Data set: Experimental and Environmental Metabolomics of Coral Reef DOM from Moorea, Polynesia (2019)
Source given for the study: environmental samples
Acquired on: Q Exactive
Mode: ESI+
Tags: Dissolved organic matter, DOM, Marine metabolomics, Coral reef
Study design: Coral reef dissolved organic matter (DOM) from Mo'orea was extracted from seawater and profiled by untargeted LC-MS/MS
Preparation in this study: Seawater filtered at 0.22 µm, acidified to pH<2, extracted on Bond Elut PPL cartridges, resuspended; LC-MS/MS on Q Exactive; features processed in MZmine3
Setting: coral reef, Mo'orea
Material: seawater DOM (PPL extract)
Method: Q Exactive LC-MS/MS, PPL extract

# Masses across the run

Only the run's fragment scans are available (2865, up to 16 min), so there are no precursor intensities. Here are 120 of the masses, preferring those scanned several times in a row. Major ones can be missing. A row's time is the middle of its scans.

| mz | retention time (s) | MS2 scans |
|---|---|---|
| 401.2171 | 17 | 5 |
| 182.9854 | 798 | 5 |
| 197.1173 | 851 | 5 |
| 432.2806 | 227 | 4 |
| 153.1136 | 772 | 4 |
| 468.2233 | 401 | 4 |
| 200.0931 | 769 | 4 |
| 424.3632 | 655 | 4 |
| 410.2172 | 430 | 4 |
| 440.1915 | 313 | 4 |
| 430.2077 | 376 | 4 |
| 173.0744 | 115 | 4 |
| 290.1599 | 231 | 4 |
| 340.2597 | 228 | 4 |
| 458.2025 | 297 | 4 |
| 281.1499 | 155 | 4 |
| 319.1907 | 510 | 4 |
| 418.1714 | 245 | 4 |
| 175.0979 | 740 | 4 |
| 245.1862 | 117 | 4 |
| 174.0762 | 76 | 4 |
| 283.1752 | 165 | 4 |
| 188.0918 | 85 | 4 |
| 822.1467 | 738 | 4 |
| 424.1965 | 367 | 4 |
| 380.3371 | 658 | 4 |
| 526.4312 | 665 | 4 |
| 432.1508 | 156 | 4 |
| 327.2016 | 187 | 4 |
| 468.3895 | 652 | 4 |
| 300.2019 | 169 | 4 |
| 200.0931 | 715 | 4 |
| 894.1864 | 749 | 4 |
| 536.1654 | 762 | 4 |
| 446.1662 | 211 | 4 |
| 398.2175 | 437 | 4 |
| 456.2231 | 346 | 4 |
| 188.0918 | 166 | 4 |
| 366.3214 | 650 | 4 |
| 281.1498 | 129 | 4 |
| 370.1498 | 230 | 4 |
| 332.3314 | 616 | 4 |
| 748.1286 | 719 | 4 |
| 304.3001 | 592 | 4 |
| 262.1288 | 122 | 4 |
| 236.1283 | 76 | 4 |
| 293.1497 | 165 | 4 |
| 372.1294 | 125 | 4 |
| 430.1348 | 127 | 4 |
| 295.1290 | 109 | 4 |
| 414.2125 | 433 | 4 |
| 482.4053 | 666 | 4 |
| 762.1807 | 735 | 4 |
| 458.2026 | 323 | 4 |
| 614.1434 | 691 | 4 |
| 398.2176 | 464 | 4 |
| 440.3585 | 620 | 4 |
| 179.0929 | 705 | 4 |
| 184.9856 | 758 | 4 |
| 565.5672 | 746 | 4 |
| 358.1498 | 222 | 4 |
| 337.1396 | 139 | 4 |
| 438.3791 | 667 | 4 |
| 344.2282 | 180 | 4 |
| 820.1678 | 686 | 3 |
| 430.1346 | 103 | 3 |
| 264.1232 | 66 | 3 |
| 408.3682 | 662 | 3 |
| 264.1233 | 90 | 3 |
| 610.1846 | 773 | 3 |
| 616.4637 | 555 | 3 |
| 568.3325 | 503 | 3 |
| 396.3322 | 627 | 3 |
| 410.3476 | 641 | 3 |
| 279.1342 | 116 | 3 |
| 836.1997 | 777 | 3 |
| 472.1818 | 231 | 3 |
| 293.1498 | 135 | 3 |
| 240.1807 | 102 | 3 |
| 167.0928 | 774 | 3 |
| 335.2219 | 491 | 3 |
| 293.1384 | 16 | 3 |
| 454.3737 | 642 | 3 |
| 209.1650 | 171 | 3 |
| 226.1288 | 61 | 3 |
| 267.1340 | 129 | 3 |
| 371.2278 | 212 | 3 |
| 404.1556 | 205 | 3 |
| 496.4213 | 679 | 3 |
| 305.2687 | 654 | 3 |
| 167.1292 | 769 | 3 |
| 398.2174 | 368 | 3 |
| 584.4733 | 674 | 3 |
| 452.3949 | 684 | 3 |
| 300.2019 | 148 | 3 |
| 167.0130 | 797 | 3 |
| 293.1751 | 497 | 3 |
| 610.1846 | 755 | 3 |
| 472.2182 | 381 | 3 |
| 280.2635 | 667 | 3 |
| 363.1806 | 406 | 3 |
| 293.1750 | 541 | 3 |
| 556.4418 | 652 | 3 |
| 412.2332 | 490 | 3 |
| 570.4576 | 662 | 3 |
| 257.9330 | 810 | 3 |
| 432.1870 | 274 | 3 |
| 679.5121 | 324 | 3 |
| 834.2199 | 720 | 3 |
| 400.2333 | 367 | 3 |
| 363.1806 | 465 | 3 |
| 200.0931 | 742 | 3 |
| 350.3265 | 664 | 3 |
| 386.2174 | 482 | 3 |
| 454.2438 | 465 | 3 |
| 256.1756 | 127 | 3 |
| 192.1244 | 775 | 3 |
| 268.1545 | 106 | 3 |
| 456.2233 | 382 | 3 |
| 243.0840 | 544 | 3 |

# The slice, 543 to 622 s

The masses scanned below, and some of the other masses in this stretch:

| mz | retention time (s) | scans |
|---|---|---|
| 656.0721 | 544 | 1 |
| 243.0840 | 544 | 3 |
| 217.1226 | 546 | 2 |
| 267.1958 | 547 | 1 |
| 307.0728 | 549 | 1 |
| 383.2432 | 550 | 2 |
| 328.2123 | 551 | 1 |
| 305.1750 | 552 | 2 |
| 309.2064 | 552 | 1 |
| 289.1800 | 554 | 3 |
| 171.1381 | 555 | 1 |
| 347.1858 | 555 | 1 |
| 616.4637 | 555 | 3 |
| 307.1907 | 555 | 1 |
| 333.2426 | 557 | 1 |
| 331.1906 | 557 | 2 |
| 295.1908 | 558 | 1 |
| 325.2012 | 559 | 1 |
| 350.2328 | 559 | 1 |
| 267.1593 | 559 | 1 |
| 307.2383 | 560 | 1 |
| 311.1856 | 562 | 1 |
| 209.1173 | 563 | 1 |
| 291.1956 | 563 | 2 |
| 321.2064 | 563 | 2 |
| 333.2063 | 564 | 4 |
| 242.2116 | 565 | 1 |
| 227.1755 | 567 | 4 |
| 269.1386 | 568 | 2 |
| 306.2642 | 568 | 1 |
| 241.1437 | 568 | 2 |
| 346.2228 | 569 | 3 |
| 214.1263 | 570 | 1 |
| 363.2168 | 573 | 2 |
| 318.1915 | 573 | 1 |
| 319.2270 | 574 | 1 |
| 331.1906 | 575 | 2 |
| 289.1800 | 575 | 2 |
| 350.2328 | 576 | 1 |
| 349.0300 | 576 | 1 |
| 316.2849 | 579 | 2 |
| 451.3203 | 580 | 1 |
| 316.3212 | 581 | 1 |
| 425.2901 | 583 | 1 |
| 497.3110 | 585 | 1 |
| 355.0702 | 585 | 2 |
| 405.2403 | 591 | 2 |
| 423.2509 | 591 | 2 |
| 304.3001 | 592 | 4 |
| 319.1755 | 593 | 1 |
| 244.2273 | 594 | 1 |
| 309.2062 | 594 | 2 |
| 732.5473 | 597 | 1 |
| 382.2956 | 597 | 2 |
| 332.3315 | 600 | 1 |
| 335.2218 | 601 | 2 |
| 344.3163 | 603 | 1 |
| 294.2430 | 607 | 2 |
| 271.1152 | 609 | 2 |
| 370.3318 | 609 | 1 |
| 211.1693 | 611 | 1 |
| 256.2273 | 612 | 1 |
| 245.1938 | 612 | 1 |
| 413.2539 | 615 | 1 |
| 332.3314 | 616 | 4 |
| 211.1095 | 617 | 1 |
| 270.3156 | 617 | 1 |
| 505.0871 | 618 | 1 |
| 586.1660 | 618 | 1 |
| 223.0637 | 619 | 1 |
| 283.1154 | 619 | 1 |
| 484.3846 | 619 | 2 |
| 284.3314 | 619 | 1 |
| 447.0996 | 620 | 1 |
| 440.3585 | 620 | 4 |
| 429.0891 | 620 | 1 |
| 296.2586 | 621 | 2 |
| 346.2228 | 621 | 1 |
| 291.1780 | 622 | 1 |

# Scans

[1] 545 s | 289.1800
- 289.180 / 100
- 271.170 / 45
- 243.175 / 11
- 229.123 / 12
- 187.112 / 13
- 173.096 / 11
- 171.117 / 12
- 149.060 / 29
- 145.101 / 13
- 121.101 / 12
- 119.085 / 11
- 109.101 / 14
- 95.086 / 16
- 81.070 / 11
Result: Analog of 3,8,12,16-tetramethyl-7,18-dioxatricyclo[13.3.0.06,8]octadeca-2,11,15-trien-17-one (CC1=CCCC2(C)OC2CCC(C)=CC2OC(=O)C(C)=C2CC1); mass difference -28.0313, -C2H4. 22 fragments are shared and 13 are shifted. Likely C18H24O3, observed as [M+H]+. The link is tentative.
Peak formulas, by exact mass:
m/z 81.070 C6H9+
m/z 95.086 C7H11+
m/z 109.101 C8H13+
m/z 119.085 C9H11+
m/z 121.101 C9H13+
m/z 145.101 C11H13+
m/z 149.060 C9H9O2+
m/z 171.117 C13H15+
m/z 173.096 C12H13O+
m/z 243.175 C17H23O+ (loss of CH2O2)
m/z 271.170 C18H23O2+ (loss of H2O)
m/z 289.180 precursor

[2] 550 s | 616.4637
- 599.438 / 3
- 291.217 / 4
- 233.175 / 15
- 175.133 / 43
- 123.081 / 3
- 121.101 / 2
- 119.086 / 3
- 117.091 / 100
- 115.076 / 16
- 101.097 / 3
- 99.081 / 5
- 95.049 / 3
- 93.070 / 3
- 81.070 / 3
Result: [M+NH4]+ of C30H62O11: PPG (10), CC(O)COC(C)COC(C)COC(C)COC(C)COC(C)COC(C)COC(C)COC(C)COC(C)CO, or an isomer much like it.
Possible structures for C30H62O11 [M+NH4]+ (probability):
PPG (10), CC(O)COC(C)COC(C)COC(C)COC(C)COC(C)COC(C)COC(C)COC(C)COC(C)CO: 47%
CC(O)COC(C)COC(C)COC(C)COC(C)COCC(C)OCC(C)OCC(C)OCC(C)OCC(C)O: 10%
something else: 43%
Peak formulas, by exact mass:
m/z 99.081 C6H11O+
m/z 115.076 C6H11O2+
m/z 117.091 C6H13O2+
m/z 175.133 C9H19O3+
m/z 233.175 C12H25O4+
m/z 291.217 C15H31O5+

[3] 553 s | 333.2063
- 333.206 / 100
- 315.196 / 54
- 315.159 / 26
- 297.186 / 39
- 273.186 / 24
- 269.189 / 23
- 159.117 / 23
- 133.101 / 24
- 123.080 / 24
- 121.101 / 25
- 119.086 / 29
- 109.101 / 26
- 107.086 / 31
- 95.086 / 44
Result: Ion C20H29O4+, likely [M+H]+ of C20H28O4; structure open.
Peak formulas, by exact mass:
m/z 95.086 C7H11+
m/z 107.086 C8H11+
m/z 109.101 C8H13+
m/z 119.086 C9H11+
m/z 121.101 C9H13+
m/z 123.080 C8H11O+
m/z 133.101 C10H13+
m/z 159.117 C12H15+
m/z 269.189 C19H25O+ (loss of CH2O2 + H2O)
m/z 273.186 C18H25O2+ (loss of C2H4O2)
m/z 297.186 C20H25O2+ (loss of 2 H2O)
m/z 315.196 C20H27O3+ (loss of H2O)
m/z 333.206 precursor

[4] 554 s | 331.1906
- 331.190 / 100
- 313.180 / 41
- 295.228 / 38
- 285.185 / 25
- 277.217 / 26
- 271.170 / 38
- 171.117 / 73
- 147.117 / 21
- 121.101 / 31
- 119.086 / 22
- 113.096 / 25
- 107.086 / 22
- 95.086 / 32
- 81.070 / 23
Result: Ion formula C20H27O4+; adduct and structure open.
Peak formulas, by exact mass:
m/z 81.070 C6H9+
m/z 95.086 C7H11+
m/z 107.086 C8H11+
m/z 113.096 C7H13O+
m/z 119.086 C9H11+
m/z 121.101 C9H13+
m/z 147.117 C11H15+
m/z 171.117 C13H15+
m/z 271.170 C18H23O2+ (loss of C2H4O2)
m/z 285.185 C19H25O2+ (loss of CH2O2)
m/z 313.180 C20H25O3+ (loss of H2O)
m/z 331.190 precursor

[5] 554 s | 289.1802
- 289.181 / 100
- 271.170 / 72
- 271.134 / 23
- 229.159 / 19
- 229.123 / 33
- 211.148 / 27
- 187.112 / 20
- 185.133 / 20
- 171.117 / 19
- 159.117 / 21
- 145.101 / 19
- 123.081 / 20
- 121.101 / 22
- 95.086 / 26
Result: Ion formula C18H25O3+; adduct and structure open.
Peak formulas, by exact mass:
m/z 95.086 C7H11+
m/z 121.101 C9H13+
m/z 123.081 C8H11O+
m/z 145.101 C11H13+
m/z 159.117 C12H15+
m/z 171.117 C13H15+
m/z 185.133 C14H17+
m/z 187.112 C13H15O+
m/z 211.148 C16H19+ (loss of C2H6O3)
m/z 229.123 C15H17O2+ (loss of C3H8O)
m/z 229.159 C16H21O+ (loss of C2H4O2)
m/z 271.170 C18H23O2+ (loss of H2O)
m/z 289.181 precursor

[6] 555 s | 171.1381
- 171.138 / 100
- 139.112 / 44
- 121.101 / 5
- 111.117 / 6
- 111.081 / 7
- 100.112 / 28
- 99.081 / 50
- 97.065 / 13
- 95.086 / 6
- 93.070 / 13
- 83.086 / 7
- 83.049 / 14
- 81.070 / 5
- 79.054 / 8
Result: Ion C10H19O2+, likely [M+H]+ of C10H18O2; structure open.
Peak formulas, by exact mass:
m/z 79.054 C6H7+
m/z 81.070 C6H9+ (loss of C4H10O2)
m/z 83.049 C5H7O+ (loss of C5H12O)
m/z 83.086 C6H11+ (loss of C4H8O2)
m/z 93.070 C7H9+
m/z 95.086 C7H11+ (loss of C3H8O2)
m/z 97.065 C6H9O+ (loss of C4H10O)
m/z 99.081 C6H11O+ (loss of C4H8O)
m/z 111.081 C7H11O+ (loss of C3H8O)
m/z 111.117 C8H15+ (loss of C2H4O2)
m/z 121.101 C9H13+
m/z 139.112 C9H15O+ (loss of CH4O)
m/z 171.138 precursor

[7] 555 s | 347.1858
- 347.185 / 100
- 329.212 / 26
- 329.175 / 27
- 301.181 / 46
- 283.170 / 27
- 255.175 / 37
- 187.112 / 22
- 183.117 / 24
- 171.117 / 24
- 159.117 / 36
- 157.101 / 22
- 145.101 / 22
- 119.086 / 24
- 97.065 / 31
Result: Ion formula C20H27O5+; adduct and structure open.
Peak formulas, by exact mass:
m/z 97.065 C6H9O+
m/z 119.086 C9H11+
m/z 145.101 C11H13+
m/z 157.101 C12H13+
m/z 159.117 C12H15+
m/z 171.117 C13H15+
m/z 183.117 C14H15+
m/z 187.112 C13H15O+
m/z 255.175 C18H23O+ (loss of C2H4O4)
m/z 283.170 C19H23O2+ (loss of CH2O2 + H2O)
m/z 301.181 C19H25O3+ (loss of CH2O2)
m/z 329.175 C20H25O4+ (loss of H2O)
m/z 347.185 precursor

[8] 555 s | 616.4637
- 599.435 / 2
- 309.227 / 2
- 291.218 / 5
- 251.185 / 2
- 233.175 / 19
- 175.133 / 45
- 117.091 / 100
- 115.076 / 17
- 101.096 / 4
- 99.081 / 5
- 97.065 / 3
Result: [M+NH4]+ of C30H62O11: PPG (10), CC(O)COC(C)COC(C)COC(C)COC(C)COC(C)COC(C)COC(C)COC(C)COC(C)CO, or an isomer much like it. Likely class: Organooxygen compounds.
Possible structures for C30H62O11 [M+NH4]+ (probability):
PPG (10), CC(O)COC(C)COC(C)COC(C)COC(C)COC(C)COC(C)COC(C)COC(C)COC(C)CO: 48%
CC(O)COC(C)COC(C)COC(C)COC(C)COCC(C)OCC(C)OCC(C)OCC(C)OCC(C)O: 10%
something else: 42%
Peak formulas, by exact mass:
m/z 99.081 C6H11O+
m/z 115.076 C6H11O2+
m/z 117.091 C6H13O2+
m/z 175.133 C9H19O3+
m/z 233.175 C12H25O4+
m/z 291.218 C15H31O5+

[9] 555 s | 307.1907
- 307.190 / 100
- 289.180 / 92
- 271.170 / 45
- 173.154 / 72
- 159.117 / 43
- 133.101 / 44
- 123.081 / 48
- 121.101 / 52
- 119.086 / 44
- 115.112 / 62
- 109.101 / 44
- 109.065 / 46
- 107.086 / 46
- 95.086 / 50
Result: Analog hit: parthenolide | C=C1C(=O)OC2C1CCC(C)=CCCC1(C)OC21 | [M+H]+ | delta +58.0419 | +C3H6O. 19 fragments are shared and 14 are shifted. That gives C18H26O4 ([M+H]+). The formula is firmer than the structure.
Peak formulas, by exact mass:
m/z 95.086 C7H11+
m/z 107.086 C8H11+
m/z 109.065 C7H9O+
m/z 109.101 C8H13+
m/z 119.086 C9H11+
m/z 121.101 C9H13+
m/z 123.081 C8H11O+
m/z 133.101 C10H13+
m/z 159.117 C12H15+
m/z 271.170 C18H23O2+ (loss of 2 H2O)
m/z 289.180 C18H25O3+ (loss of H2O)
m/z 307.190 precursor

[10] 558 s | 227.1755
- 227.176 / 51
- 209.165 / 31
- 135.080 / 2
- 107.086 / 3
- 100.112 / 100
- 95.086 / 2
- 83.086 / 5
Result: Ion formula C12H23N2O2+; adduct and structure open.
Peak formulas, by exact mass:
m/z 83.086 C6H11+
m/z 100.112 C6H14N+
m/z 209.165 C12H21N2O+ (loss of H2O)
m/z 227.176 precursor

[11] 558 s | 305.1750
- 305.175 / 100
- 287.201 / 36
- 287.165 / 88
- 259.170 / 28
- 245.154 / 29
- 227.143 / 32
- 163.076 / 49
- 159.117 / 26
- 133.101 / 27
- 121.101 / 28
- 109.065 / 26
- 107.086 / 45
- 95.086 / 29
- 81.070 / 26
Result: Ion formula C18H25O4+; adduct and structure open.
Peak formulas, by exact mass:
m/z 81.070 C6H9+
m/z 95.086 C7H11+
m/z 107.086 C8H11+
m/z 109.065 C7H9O+
m/z 121.101 C9H13+
m/z 133.101 C10H13+
m/z 159.117 C12H15+
m/z 163.076 C10H11O2+
m/z 227.143 C16H19O+ (loss of C2H6O3)
m/z 245.154 C16H21O2+ (loss of C2H4O2)
m/z 259.170 C17H23O2+ (loss of CH2O2)
m/z 287.165 C18H23O3+ (loss of H2O)
m/z 305.175 precursor

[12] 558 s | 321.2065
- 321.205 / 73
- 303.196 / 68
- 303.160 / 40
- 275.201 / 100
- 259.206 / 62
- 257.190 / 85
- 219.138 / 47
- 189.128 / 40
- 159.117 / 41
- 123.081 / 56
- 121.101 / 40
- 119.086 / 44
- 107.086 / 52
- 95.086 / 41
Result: Ion C19H29O4+, likely [M+H]+ of C19H28O4; structure open.
Peak formulas, by exact mass:
m/z 95.086 C7H11+
m/z 107.086 C8H11+
m/z 119.086 C9H11+
m/z 121.101 C9H13+
m/z 123.081 C8H11O+
m/z 159.117 C12H15+
m/z 189.128 C13H17O+
m/z 219.138 C14H19O2+
m/z 257.190 C18H25O+ (loss of CH2O2 + H2O)
m/z 259.206 C18H27O+ (loss of CH2O3)
m/z 275.201 C18H27O2+ (loss of CH2O2)
m/z 303.196 C19H27O3+ (loss of H2O)
m/z 321.205 precursor

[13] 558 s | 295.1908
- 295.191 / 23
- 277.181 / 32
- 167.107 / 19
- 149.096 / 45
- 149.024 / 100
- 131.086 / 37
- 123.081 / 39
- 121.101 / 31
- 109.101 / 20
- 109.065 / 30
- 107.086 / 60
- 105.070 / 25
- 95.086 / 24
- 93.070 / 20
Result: Ion formula C17H27O4+; adduct and structure open.
Peak formulas, by exact mass:
m/z 93.070 C7H9+
m/z 95.086 C7H11+
m/z 105.070 C8H9+
m/z 107.086 C8H11+
m/z 109.065 C7H9O+
m/z 109.101 C8H13+
m/z 121.101 C9H13+
m/z 123.081 C8H11O+
m/z 131.086 C10H11+
m/z 149.024 C8H5O3+
m/z 149.096 C10H13O+
m/z 167.107 C10H15O2+
m/z 277.181 C17H25O3+ (loss of H2O)
m/z 295.191 precursor

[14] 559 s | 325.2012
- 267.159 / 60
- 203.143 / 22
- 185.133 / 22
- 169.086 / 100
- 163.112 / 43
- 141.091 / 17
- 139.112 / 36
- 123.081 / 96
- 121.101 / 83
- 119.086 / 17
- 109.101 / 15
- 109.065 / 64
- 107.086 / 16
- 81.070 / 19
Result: Ion formula C18H29O5+; adduct and structure open.
Peak formulas, by exact mass:
m/z 81.070 C6H9+
m/z 107.086 C8H11+
m/z 109.065 C7H9O+
m/z 109.101 C8H13+
m/z 119.086 C9H11+
m/z 121.101 C9H13+
m/z 123.081 C8H11O+
m/z 139.112 C9H15O+
m/z 141.091 C8H13O2+
m/z 163.112 C11H15O+
m/z 169.086 C9H13O3+
m/z 203.143 C14H19O+
m/z 267.159 C15H23O4+ (loss of C3H6O)

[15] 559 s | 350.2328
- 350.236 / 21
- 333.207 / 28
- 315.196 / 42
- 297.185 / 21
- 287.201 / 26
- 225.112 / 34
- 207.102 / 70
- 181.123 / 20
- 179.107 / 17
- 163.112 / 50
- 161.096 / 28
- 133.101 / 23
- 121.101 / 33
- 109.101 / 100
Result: Comes out with scan 3, and the two masses fit one molecule, C20H28O4, as [M+H]+ there and [M+NH4]+ here. So this ion is probably C20H32NO4+.
Peak formulas, by exact mass:
m/z 109.101 C8H13+
m/z 121.101 C9H13+
m/z 133.101 C10H13+
m/z 161.096 C11H13O+
m/z 163.112 C11H15O+
m/z 179.107 C11H15O2+
m/z 181.123 C11H17O2+
m/z 207.102 C12H15O3+
m/z 225.112 C12H17O4+
m/z 287.201 C19H27O2+ (loss of CH5NO2)
m/z 297.185 C20H25O2+ (loss of 2 H2O + NH3)
m/z 315.196 C20H27O3+ (loss of H2O + NH3)
m/z 333.207 C20H29O4+ (loss of NH3)
m/z 350.236 precursor

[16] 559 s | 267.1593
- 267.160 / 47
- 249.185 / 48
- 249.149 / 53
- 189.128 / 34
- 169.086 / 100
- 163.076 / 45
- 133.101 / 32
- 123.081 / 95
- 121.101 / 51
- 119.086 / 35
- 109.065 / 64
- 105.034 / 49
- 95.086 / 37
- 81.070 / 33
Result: Ion formula C15H23O4+; adduct and structure open.
Peak formulas, by exact mass:
m/z 81.070 C6H9+
m/z 95.086 C7H11+
m/z 105.034 C7H5O+
m/z 109.065 C7H9O+
m/z 119.086 C9H11+
m/z 121.101 C9H13+
m/z 123.081 C8H11O+
m/z 133.101 C10H13+
m/z 163.076 C10H11O2+
m/z 169.086 C9H13O3+ (loss of C6H10O)
m/z 189.128 C13H17O+ (loss of C2H6O3)
m/z 249.149 C15H21O3+ (loss of H2O)
m/z 267.160 precursor

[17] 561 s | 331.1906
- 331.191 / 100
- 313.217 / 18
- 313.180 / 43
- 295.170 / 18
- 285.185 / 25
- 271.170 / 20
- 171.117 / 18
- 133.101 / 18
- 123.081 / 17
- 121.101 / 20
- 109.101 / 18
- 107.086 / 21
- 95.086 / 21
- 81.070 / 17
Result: Ion formula C20H27O4+; adduct and structure open.
Peak formulas, by exact mass:
m/z 81.070 C6H9+
m/z 95.086 C7H11+
m/z 107.086 C8H11+
m/z 109.101 C8H13+
m/z 121.101 C9H13+
m/z 123.081 C8H11O+
m/z 133.101 C10H13+
m/z 171.117 C13H15+
m/z 271.170 C18H23O2+ (loss of C2H4O2)
m/z 285.185 C19H25O2+ (loss of CH2O2)
m/z 295.170 C20H23O2+ (loss of 2 H2O)
m/z 313.180 C20H25O3+ (loss of H2O)
m/z 331.191 precursor

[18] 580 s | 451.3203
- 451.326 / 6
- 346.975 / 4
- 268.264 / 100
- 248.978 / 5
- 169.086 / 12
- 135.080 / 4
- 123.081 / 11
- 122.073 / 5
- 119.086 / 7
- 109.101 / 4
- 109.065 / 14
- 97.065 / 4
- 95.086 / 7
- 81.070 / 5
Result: Best ion formula, uncertain: C30H43O3+. The call may need more than this one scan. Much of the strong signal is not assigned to this ion.

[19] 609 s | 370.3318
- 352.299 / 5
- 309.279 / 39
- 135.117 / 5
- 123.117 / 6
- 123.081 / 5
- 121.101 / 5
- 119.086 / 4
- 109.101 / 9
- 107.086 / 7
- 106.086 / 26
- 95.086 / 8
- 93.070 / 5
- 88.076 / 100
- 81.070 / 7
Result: A weak lead: FA 18:1 amide of diethanolamine, C22H43NO3, [M+H]+.
Peak formulas, by exact mass:
m/z 81.070 C6H9+
m/z 88.076 C4H10NO+
m/z 93.070 C7H9+
m/z 95.086 C7H11+
m/z 106.086 C4H12NO2+
m/z 107.086 C8H11+
m/z 109.101 C8H13+
m/z 119.086 C9H11+
m/z 121.101 C9H13+
m/z 123.081 C8H11O+
m/z 123.117 C9H15+
m/z 135.117 C10H15+
m/z 309.279 C20H37O2+ (loss of C2H7NO)

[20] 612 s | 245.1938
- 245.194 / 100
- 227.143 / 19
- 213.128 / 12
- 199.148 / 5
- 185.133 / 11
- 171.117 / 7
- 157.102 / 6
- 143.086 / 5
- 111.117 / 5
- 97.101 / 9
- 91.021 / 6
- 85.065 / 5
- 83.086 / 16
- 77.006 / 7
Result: Ion C14H29OS+, likely [M+H]+ of C14H28OS; structure open.

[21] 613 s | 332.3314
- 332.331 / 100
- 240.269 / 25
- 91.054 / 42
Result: [M]+ of C23H42N: Benzyl-dimethyl-tetradecylammonium, CCCCCCCCCCCCCC[N+](C)(C)Cc1ccccc1, or an isomer much like it.
Peak formulas, by exact mass:
m/z 91.054 C7H7+
m/z 240.269 C16H34N+ (loss of C7H8)
m/z 332.331 precursor

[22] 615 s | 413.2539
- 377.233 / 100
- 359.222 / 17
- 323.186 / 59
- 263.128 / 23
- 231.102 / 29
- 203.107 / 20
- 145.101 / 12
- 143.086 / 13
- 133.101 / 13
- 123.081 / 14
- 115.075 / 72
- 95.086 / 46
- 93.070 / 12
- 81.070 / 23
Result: Ion C22H37O7+, likely [M+H]+ of C22H36O7; structure open.
Peak formulas, by exact mass:
m/z 81.070 C6H9+
m/z 93.070 C7H9+
m/z 95.086 C7H11+
m/z 115.075 C6H11O2+
m/z 123.081 C8H11O+
m/z 133.101 C10H13+
m/z 143.086 C11H11+
m/z 145.101 C11H13+
m/z 203.107 C13H15O2+
m/z 323.186 C18H27O5+ (loss of C4H10O2)
m/z 359.222 C22H31O4+ (loss of 3 H2O)
m/z 377.233 C22H33O5+ (loss of 2 H2O)

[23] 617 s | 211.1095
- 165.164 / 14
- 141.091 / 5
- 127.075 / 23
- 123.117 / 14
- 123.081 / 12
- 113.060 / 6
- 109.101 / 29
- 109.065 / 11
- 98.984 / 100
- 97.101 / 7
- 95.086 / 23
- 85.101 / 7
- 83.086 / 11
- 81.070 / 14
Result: Ion C8H20O4P+, likely [M+H]+ of C8H19O4P; structure open.
Peak formulas, by exact mass:
m/z 81.070 C6H9+
m/z 83.086 C6H11+
m/z 85.101 C6H13+
m/z 95.086 C7H11+
m/z 97.101 C7H13+
m/z 98.984 H4O4P+
m/z 109.065 C7H9O+
m/z 109.101 C8H13+
m/z 123.081 C8H11O+

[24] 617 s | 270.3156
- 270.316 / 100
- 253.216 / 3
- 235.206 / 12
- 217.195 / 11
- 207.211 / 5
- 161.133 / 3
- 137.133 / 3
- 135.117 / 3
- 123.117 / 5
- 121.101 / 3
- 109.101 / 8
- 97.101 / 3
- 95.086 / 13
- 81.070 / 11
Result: Best ion formula, uncertain: C18H40N+.

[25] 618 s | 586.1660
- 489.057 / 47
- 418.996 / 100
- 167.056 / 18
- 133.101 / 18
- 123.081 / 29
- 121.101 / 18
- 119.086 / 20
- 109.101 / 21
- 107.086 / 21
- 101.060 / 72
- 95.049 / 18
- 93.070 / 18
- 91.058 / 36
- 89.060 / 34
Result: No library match. No formula scored well. By mass alone: 133.101 C10H13+, 123.081 C8H11O+, 121.101 C9H13+, 119.086 C9H11+, 109.101 C8H13+, 107.086 C8H11+, 101.060 C5H9O2+, 95.049 C6H7O+, 93.070 C7H9+, 89.060 C4H9O2+.

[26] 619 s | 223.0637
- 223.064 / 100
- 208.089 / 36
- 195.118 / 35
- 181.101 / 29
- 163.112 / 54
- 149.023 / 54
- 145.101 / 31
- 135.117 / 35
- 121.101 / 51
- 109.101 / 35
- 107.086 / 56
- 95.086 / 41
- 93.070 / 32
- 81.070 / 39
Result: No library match. No formula scored well. By mass alone: 107.086 C8H11+, 95.086 C7H11+, 93.070 C7H9+, 81.070 C6H9+.

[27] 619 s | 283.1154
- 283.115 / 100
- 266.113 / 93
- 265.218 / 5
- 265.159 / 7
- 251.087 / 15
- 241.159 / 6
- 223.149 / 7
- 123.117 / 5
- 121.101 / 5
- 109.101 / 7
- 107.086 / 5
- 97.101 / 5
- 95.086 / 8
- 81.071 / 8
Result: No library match. Candidate ion formulas, none certain: C18H19OS+ 0.12. By mass alone: 123.117 C9H15+, 121.101 C9H13+, 109.101 C8H13+, 107.086 C8H11+, 97.101 C7H13+, 95.086 C7H11+.

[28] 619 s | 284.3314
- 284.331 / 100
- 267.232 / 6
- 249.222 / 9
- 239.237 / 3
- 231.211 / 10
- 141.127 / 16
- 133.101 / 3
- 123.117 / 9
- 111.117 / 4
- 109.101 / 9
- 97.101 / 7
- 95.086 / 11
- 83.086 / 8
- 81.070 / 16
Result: Best ion formula, uncertain: C19H42N+. This scan alone may not settle the call.

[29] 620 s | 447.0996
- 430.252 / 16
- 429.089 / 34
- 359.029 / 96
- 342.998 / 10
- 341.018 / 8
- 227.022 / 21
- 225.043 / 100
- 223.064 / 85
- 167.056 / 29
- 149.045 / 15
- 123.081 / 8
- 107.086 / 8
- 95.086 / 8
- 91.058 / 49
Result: Likely siloxane background ion.

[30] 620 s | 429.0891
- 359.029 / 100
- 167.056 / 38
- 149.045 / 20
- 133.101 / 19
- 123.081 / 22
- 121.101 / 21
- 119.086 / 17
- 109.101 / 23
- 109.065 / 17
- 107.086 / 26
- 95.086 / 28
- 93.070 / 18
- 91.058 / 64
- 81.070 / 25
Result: Likely siloxane background ion. This scan alone may not settle the call.

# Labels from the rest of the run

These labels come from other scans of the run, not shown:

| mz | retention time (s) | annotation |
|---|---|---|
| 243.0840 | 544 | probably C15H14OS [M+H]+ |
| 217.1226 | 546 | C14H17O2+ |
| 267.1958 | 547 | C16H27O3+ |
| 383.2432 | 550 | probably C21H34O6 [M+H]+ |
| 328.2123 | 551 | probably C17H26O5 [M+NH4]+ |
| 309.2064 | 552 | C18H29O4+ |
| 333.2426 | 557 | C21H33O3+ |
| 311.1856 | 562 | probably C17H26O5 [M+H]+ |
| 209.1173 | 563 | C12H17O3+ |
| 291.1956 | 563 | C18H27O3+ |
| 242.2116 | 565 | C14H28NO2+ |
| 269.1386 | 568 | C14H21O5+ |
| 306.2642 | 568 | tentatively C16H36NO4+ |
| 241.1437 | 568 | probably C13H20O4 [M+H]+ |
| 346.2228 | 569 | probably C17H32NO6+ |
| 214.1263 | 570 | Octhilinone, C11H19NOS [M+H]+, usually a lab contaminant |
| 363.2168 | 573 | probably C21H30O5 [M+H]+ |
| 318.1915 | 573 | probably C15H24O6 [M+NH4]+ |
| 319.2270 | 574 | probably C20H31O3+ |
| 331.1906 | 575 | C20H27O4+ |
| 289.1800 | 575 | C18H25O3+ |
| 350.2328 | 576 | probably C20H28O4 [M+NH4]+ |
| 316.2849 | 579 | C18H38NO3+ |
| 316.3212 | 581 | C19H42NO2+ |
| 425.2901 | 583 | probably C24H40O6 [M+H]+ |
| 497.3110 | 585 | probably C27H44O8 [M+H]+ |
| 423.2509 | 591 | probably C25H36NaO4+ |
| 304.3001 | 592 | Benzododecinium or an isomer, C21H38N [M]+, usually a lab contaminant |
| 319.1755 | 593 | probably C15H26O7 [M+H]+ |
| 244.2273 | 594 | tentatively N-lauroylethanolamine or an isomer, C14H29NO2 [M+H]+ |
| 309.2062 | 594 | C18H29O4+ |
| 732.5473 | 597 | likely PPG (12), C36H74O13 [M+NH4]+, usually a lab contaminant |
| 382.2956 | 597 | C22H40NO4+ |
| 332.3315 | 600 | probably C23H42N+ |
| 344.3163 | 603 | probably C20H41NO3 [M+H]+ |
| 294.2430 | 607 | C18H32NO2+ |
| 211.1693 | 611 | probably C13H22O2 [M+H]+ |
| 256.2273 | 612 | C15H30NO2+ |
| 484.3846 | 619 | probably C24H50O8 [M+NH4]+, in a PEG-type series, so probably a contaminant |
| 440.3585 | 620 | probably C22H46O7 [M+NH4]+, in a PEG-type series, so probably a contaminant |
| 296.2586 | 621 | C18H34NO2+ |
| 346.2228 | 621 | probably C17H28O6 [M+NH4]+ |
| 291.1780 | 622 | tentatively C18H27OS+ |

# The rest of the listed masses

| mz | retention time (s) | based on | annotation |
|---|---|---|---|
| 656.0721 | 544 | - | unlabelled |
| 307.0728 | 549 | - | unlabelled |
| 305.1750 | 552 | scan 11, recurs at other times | C18H25O4+ (perhaps background, or a peak's tail) |
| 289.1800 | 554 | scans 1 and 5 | probably C18H24O3 [M+H]+ |
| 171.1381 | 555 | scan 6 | probably C10H18O2 [M+H]+ |
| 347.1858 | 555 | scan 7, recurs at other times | C20H27O5+ (perhaps background, or a peak's tail) |
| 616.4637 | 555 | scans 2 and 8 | PPG (10) or an isomer, C30H62O11 [M+NH4]+, usually a lab contaminant |
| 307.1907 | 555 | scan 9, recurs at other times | probably C18H26O4 [M+H]+ (perhaps background, or a peak's tail) |
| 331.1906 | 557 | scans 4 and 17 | C20H27O4+ |
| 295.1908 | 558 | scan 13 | C17H27O4+ |
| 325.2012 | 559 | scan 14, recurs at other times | C18H29O5+ (perhaps background, or a peak's tail) |
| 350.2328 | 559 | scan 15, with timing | probably [M+NH4]+ of the molecule that gives 333.2063 (C20H28O4) |
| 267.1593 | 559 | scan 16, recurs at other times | C15H23O4+ (perhaps background, or a peak's tail) |
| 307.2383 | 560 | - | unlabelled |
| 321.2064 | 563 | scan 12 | probably C19H28O4 [M+H]+ |
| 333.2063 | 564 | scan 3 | probably C20H28O4 [M+H]+ |
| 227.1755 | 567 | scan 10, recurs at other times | C12H23N2O2+ (perhaps background, or a peak's tail) |
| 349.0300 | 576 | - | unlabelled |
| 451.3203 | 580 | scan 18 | tentatively C30H43O3+ (the spectrum may be mixed) |
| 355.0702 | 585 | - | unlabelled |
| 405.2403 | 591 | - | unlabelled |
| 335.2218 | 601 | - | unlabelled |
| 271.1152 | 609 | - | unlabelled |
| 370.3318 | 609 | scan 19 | tentatively FA 18:1 amide of diethanolamine, C22H43NO3 [M+H]+, usually a lab contaminant |
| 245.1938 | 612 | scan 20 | probably C14H28OS [M+H]+ |
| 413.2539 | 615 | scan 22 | probably C22H36O7 [M+H]+ |
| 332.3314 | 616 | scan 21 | Benzyl-dimethyl-tetradecylammonium or an isomer, C23H42N [M]+, usually a lab contaminant |
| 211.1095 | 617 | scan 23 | probably C8H19O4P [M+H]+ |
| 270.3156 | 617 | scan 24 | tentatively C18H40N+ |
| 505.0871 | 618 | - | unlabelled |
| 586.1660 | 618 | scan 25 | unlabelled |
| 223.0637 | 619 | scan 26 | unlabelled |
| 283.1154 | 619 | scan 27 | unlabelled |
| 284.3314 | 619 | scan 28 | tentatively C19H42N+ |
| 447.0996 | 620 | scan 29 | probably a siloxane background ion |
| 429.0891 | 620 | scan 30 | probably a siloxane background ion |

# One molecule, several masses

- At 564 s, 2 masses probably come from one molecule, C20H28O4: 333.2063 [M+H]+ and 350.2328 [M+NH4]+.